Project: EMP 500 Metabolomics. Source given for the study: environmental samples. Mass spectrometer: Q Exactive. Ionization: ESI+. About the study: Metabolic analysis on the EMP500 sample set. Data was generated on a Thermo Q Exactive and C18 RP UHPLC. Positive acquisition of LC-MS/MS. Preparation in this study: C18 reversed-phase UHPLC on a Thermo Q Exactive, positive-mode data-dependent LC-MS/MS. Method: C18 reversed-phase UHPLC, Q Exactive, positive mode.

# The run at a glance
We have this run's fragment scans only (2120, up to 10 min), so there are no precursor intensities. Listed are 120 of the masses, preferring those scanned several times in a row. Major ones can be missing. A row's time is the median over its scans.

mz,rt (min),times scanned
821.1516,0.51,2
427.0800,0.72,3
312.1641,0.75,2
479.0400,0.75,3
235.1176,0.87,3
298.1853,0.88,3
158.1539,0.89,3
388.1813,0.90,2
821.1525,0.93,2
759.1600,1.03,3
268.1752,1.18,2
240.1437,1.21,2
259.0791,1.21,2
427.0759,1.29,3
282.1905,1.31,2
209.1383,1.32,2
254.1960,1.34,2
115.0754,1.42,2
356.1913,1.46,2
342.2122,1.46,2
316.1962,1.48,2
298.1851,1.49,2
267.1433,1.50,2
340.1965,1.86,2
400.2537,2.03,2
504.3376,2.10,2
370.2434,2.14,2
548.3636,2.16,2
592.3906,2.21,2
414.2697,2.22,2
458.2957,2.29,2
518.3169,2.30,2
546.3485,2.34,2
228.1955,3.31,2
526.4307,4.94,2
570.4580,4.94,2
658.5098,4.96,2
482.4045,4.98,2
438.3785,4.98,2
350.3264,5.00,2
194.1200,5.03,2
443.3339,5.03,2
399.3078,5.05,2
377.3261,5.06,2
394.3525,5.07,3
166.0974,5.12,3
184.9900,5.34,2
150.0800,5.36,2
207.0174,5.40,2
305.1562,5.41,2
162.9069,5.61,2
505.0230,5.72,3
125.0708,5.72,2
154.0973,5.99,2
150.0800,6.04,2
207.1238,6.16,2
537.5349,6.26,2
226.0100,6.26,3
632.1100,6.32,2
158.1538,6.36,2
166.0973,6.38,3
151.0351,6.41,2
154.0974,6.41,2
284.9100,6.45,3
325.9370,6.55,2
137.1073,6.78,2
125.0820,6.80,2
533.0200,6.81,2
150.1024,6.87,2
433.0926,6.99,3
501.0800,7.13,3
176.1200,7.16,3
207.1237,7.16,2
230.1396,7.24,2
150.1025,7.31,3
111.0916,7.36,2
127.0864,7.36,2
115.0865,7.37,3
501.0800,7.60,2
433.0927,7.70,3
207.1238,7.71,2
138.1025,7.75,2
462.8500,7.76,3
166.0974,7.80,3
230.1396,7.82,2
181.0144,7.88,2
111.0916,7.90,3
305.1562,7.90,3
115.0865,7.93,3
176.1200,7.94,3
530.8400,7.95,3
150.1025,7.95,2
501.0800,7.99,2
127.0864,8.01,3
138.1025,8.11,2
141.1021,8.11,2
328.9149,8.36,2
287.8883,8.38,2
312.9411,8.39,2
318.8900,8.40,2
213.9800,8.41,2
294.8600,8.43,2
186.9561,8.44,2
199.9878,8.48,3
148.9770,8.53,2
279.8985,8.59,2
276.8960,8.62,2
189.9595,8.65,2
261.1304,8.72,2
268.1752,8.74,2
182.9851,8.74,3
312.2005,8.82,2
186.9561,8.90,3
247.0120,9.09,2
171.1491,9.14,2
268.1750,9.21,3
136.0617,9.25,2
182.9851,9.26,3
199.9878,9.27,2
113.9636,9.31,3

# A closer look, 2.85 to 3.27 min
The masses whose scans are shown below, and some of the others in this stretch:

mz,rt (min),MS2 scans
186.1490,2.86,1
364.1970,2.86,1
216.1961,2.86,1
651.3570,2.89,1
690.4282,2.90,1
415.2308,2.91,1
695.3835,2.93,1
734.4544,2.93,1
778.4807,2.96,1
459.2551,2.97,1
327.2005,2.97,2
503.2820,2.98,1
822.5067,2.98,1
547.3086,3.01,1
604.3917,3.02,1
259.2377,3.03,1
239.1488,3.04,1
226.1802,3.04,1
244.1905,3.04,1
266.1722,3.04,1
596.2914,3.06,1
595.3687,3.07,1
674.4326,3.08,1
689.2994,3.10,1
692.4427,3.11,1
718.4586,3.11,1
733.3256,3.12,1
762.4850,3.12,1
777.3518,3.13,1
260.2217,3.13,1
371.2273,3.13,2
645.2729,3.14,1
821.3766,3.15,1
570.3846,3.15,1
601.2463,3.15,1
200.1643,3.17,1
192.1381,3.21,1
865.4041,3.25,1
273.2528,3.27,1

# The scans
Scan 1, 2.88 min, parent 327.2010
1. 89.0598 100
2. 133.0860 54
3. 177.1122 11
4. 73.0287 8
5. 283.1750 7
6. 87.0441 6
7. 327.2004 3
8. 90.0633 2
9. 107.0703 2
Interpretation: [M+H]+ of C14H30O8, probably heptaethylene glycol, OCCOCCOCCOCCOCCOCCOCCO. Class: Organooxygen compounds.
Candidates for C14H30O8 [M+H]+, with the chance of each:
  heptaethylene glycol, OCCOCCOCCOCCOCCOCCOCCO: 0.74
  not listed: 0.26

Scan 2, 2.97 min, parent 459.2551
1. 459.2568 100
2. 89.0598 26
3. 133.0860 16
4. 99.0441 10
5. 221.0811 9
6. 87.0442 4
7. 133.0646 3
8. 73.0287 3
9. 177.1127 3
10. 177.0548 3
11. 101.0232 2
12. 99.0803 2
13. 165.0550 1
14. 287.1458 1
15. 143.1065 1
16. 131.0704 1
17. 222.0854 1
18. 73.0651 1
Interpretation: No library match. Candidate ion formulas, none certain: C21H40NaO9+ 0.27. Small ions: 101.0232 C4H5O3+, 99.0441 C5H7O2+, 89.0598 C4H9O2+, 87.0442 C4H7O2+, 73.0287 C3H5O2+. Commonly read as 89.0598 (polyethylene glycol unit), though other structures fit.

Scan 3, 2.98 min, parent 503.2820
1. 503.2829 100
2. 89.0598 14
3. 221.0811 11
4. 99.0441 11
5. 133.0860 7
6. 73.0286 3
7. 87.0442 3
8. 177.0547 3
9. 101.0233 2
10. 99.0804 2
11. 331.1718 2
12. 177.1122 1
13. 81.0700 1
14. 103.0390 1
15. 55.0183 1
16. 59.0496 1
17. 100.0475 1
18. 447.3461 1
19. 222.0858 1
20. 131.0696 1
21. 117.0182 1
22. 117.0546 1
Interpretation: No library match. No confident formula. Small ions: 101.0233 C4H5O3+, 99.0441 C5H7O2+, 89.0598 C4H9O2+, 87.0442 C4H7O2+, 73.0286 C3H5O2+. Commonly read as 89.0598 (polyethylene glycol unit), though other structures fit.

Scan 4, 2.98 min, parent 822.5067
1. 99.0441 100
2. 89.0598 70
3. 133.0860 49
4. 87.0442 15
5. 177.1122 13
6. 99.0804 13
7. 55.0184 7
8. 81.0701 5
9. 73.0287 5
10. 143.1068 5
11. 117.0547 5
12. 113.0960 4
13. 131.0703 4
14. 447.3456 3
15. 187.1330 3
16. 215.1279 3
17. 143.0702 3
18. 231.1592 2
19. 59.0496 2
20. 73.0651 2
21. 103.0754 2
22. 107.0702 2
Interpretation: C37H76NO18+; most likely C37H72O18 as [M+NH4]+. No structure assigned.

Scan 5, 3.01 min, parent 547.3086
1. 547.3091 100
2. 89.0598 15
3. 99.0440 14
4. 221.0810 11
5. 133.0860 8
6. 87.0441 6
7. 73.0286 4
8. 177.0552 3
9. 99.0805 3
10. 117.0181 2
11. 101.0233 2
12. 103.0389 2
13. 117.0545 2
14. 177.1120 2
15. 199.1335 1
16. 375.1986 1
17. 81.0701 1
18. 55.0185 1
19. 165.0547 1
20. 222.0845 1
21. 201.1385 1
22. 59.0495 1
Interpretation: Tentative composition C25H48NaO11+. Another ion of the same compound would help confirm this.

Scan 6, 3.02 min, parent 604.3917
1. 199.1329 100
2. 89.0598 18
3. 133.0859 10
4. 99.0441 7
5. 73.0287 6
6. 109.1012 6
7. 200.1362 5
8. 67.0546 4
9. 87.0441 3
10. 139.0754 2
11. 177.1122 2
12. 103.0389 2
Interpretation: Tentative composition C27H58NO13+. A better scan would help confirm this.
Candidates for C27H54O13 [M+NH4]+, with the chance of each:
  CCC(C)C(=O)OCCOCCOCCOCCOCCOCCOCCOCCOCCOCCOCCO: 0.15
  CC(C)CC(=O)OCCOCCOCCOCCOCCOCCOCCOCCOCCOCCOCCO (in silico): 0.04
  CCCCC(=O)OCCOCCOCCOCCOCCOCCOCCOCCOCCOCCOCCO (in silico): 0.03
  not listed: 0.78

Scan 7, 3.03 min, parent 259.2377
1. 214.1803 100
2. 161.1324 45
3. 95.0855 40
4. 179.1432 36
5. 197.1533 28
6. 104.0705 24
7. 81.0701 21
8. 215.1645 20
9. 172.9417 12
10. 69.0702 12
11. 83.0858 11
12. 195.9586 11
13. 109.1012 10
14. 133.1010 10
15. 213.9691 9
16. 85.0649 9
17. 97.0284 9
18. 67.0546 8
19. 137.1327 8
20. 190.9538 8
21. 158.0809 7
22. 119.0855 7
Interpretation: C14H31N2O2+; most likely C14H30N2O2 as [M+H]+. No structure assigned. A better scan would help confirm this.

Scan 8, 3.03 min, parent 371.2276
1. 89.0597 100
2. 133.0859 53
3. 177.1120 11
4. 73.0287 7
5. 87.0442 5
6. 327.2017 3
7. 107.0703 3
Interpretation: [M+H]+ of C16H34O9, probably Octaethylene glycol, OCCOCCOCCOCCOCCOCCOCCOCCO. Class: Organooxygen compounds.
Candidates for C16H34O9 [M+H]+, with the chance of each:
  Octaethylene glycol, OCCOCCOCCOCCOCCOCCOCCOCCO: 0.73
  not listed: 0.27

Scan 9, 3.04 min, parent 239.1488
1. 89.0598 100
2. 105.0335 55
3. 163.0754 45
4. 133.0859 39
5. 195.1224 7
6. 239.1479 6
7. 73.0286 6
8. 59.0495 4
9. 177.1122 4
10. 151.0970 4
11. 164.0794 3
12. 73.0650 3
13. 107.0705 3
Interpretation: Tentatively pentaethylene glycol, OCCOCCOCCOCCOCCO (C10H22O6, [M+H]+). Class: Organooxygen compounds.
Candidates for C10H22O6 [M+H]+, with the chance of each:
  pentaethylene glycol, OCCOCCOCCOCCOCCO: 0.65
  not listed: 0.35

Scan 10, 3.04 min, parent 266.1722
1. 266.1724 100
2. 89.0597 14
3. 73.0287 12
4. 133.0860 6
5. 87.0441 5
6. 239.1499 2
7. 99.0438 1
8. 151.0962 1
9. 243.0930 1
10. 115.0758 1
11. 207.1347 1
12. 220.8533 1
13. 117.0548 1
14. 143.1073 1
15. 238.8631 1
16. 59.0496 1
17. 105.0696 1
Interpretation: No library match. No confident formula. Small ions: 115.0758 C6H11O2+, 89.0597 C4H9O2+, 87.0441 C4H7O2+, 73.0287 C3H5O2+. Commonly read as 89.0597 (polyethylene glycol unit), though other structures fit.

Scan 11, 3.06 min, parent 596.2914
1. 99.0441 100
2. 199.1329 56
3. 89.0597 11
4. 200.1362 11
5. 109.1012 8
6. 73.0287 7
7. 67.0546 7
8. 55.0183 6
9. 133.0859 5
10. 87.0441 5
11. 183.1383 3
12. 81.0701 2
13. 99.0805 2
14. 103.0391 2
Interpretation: Tentative composition C26H46NO14+.

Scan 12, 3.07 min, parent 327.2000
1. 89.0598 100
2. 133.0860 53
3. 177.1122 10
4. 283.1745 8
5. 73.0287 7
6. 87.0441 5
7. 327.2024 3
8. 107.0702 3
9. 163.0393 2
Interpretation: [M+H]+ of C14H30O8, probably heptaethylene glycol, OCCOCCOCCOCCOCCOCCOCCO. Class: Organooxygen compounds.
Candidates for C14H30O8 [M+H]+, with the chance of each:
  heptaethylene glycol, OCCOCCOCCOCCOCCOCCOCCO: 0.74
  not listed: 0.26

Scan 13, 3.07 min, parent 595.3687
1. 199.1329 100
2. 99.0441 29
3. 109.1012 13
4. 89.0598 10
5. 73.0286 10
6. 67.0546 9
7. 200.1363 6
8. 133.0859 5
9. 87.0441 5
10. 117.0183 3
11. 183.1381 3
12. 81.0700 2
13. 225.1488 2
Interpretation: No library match. Candidate ion formulas, none certain: C29H55O12+ 0.61. If right, neutral C29H54O12, [M+H]+. Small ions: 109.1012 C8H13+, 99.0441 C5H7O2+, 89.0598 C4H9O2+, 73.0286 C3H5O2+, 67.0546 C5H7+.

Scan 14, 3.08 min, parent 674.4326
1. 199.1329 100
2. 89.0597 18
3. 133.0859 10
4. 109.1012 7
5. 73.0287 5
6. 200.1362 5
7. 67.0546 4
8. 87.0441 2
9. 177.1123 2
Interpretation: C31H64NO14+; most likely C31H60O14 as [M+NH4]+. No structure assigned.

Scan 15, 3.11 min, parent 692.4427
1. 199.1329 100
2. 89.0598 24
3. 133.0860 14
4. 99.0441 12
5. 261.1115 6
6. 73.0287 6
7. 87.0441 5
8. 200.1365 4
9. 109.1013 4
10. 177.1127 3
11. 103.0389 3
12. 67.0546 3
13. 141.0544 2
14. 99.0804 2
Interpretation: C31H66NO15+; most likely C31H62O15 as [M+NH4]+. No structure assigned.
Candidates for C31H62O15 [M+NH4]+, with the chance of each:
  O=C(CCCCCCCC(O)O)OCCOCCOCCOCCOCCOCCOCCOCCOCCOCCOCCO (in silico): 0.10
  O=C(CCCCCCC(O)CO)OCCOCCOCCOCCOCCOCCOCCOCCOCCOCCOCCO (in silico): 0.04
  not listed: 0.86

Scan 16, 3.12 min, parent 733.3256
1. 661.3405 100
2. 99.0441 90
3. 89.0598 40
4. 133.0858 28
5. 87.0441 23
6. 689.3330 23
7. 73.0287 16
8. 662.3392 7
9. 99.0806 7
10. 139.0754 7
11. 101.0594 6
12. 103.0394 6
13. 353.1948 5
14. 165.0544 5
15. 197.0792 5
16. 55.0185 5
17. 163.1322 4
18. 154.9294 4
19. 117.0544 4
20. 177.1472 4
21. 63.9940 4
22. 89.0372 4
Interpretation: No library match. Candidate ion formulas, none certain: C32H54NaO17+ 0.22. Small ions: 99.0806 C6H11O+, 99.0441 C5H7O2+, 89.0598 C4H9O2+, 87.0441 C4H7O2+, 73.0287 C3H5O2+. Commonly read as 89.0598 (polyethylene glycol unit), though other structures fit.

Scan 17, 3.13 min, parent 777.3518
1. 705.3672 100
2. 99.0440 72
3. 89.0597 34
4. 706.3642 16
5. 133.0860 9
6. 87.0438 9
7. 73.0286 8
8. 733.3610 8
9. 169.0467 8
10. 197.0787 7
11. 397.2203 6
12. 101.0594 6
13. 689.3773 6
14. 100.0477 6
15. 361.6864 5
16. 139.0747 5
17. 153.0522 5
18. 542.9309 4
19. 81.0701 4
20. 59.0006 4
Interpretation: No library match. No confident formula. Small ions: 99.0440 C5H7O2+, 89.0597 C4H9O2+, 87.0438 C4H7O2+, 73.0286 C3H5O2+. Commonly read as 89.0597 (polyethylene glycol unit), though other structures fit.

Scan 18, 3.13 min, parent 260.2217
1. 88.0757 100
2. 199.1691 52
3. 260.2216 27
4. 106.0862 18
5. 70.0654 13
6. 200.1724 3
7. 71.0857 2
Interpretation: C14H30NO3+; most likely C14H29NO3 as [M+H]+. No structure assigned. Class: Fatty Acyls.

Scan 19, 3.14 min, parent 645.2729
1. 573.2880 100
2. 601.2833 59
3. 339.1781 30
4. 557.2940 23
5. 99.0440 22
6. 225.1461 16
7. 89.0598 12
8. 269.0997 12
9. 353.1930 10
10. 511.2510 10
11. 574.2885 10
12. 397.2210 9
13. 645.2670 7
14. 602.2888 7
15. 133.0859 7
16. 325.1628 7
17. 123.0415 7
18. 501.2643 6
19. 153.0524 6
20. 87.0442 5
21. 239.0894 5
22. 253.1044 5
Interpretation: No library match. Candidate ion formulas, none certain: C28H46NaO15+ 0.47. Mass differences fit CO2 to 601.2833. Small ions: 99.0440 C5H7O2+, 89.0598 C4H9O2+, 87.0442 C4H7O2+.

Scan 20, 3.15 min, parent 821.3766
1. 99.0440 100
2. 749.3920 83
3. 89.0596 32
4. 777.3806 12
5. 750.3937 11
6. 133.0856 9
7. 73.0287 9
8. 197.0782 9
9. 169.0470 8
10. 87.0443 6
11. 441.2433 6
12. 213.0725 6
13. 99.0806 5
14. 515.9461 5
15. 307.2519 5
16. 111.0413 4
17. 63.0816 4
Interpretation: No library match. No confident formula. Small ions: 99.0806 C6H11O+, 89.0596 C4H9O2+, 87.0443 C4H7O2+, 73.0287 C3H5O2+. Commonly read as 89.0596 (polyethylene glycol unit), though other structures fit.

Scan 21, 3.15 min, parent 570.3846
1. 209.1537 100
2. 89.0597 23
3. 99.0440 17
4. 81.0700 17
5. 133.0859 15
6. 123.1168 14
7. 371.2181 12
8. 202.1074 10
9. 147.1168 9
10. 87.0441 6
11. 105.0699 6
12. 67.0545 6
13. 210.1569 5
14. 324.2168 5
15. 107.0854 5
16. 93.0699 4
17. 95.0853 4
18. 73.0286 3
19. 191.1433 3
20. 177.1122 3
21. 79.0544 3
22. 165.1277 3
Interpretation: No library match. No confident formula. Small ions: 147.1168 C11H15+, 123.1168 C9H15+, 89.0597 C4H9O2+, 87.0441 C4H7O2+, 81.0700 C6H9+. Commonly read as 89.0597 (polyethylene glycol unit), though other structures fit.

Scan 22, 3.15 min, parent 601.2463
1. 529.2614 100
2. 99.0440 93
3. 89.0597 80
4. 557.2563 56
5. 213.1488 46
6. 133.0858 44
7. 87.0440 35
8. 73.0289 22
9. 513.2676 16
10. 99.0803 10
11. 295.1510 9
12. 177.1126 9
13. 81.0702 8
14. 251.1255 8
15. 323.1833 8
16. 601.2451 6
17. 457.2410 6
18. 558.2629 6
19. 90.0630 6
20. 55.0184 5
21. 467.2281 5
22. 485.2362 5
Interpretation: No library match. Candidate ion formulas, none certain: C26H42NaO14+ 0.37. Mass differences fit CO2 to 557.2563. Small ions: 99.0440 C5H7O2+, 89.0597 C4H9O2+, 87.0440 C4H7O2+, 81.0702 C6H9+, 73.0289 C3H5O2+. Commonly read as 89.0597 (polyethylene glycol unit), though other structures fit.

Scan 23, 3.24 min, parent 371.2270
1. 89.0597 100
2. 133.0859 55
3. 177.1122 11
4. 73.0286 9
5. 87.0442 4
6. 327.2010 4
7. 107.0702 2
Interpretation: [M+H]+ of C16H34O9, probably Octaethylene glycol, OCCOCCOCCOCCOCCOCCOCCOCCO. Class: Organooxygen compounds.
Candidates for C16H34O9 [M+H]+, with the chance of each:
  Octaethylene glycol, OCCOCCOCCOCCOCCOCCOCCOCCO: 0.73
  not listed: 0.27

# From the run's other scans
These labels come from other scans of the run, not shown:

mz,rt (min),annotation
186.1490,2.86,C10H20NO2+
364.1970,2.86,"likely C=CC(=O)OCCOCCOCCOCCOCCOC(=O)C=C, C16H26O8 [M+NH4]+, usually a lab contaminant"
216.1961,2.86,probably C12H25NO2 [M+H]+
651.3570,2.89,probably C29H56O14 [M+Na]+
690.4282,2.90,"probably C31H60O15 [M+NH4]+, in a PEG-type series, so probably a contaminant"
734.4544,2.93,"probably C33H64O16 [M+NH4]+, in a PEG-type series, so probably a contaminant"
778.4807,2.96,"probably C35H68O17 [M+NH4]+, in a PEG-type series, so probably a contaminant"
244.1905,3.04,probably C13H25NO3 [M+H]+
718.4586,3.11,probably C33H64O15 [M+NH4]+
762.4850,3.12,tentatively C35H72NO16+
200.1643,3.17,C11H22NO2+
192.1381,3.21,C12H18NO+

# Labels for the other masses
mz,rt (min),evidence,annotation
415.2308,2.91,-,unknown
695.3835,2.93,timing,"probably [M+Na]+ of the molecule that gives 690.4282 (C31H60O15), in a PEG-type series, so probably a contaminant"
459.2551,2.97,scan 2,unknown
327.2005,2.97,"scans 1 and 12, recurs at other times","likely heptaethylene glycol, C14H30O8 [M+H]+, usually a lab contaminant (perhaps background, or a peak's tail)"
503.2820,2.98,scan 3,unknown
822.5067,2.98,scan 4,"probably C37H72O18 [M+NH4]+, in a PEG-type series, so probably a contaminant"
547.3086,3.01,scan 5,tentatively C25H48NaO11+
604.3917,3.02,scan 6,tentatively C27H58NO13+
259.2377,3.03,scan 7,probably C14H30N2O2 [M+H]+
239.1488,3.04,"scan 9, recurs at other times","tentatively pentaethylene glycol, C10H22O6 [M+H]+, usually a lab contaminant (perhaps background, or a peak's tail)"
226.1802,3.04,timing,probably [M+H-H2O]+ of the molecule that gives 244.1905 (C13H25NO3)
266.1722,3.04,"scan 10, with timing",probably [M+Na]+ of the molecule that gives 244.1905 (C13H25NO3)
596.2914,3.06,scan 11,tentatively C26H46NO14+
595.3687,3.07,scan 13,unknown
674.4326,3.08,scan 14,probably C31H60O14 [M+NH4]+
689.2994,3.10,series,"probably an ethoxylated polymer, one of a series 44.026 Da apart in neutral mass"
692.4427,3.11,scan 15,probably C31H62O15 [M+NH4]+
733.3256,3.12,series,"probably an ethoxylated polymer, one of a series 44.026 Da apart in neutral mass"
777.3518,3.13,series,"probably an ethoxylated polymer, one of a series 44.026 Da apart in neutral mass"
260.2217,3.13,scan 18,probably C14H29NO3 [M+H]+
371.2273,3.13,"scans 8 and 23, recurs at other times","likely Octaethylene glycol, C16H34O9 [M+H]+, usually a lab contaminant (perhaps background, or a peak's tail)"
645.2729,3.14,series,"probably an ethoxylated polymer, one of a series 44.026 Da apart in neutral mass"
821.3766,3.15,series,"probably an ethoxylated polymer, one of a series 44.026 Da apart in neutral mass"
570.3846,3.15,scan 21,unknown
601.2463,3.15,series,"probably an ethoxylated polymer, one of a series 44.026 Da apart in neutral mass"
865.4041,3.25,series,"probably an ethoxylated polymer, one of a series 44.026 Da apart in neutral mass"
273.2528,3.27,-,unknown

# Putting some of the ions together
- At 2.90 min, 2 masses probably come from one molecule, C31H60O15, in a PEG-type series, so probably a contaminant: 690.4282 [M+NH4]+ and 695.3835 [M+Na]+.
- At 3.04 min, 3 masses probably come from one molecule, C13H25NO3: 244.1905 [M+H]+, 266.1722 [M+Na]+ and 226.1802 [M+H-H2O]+.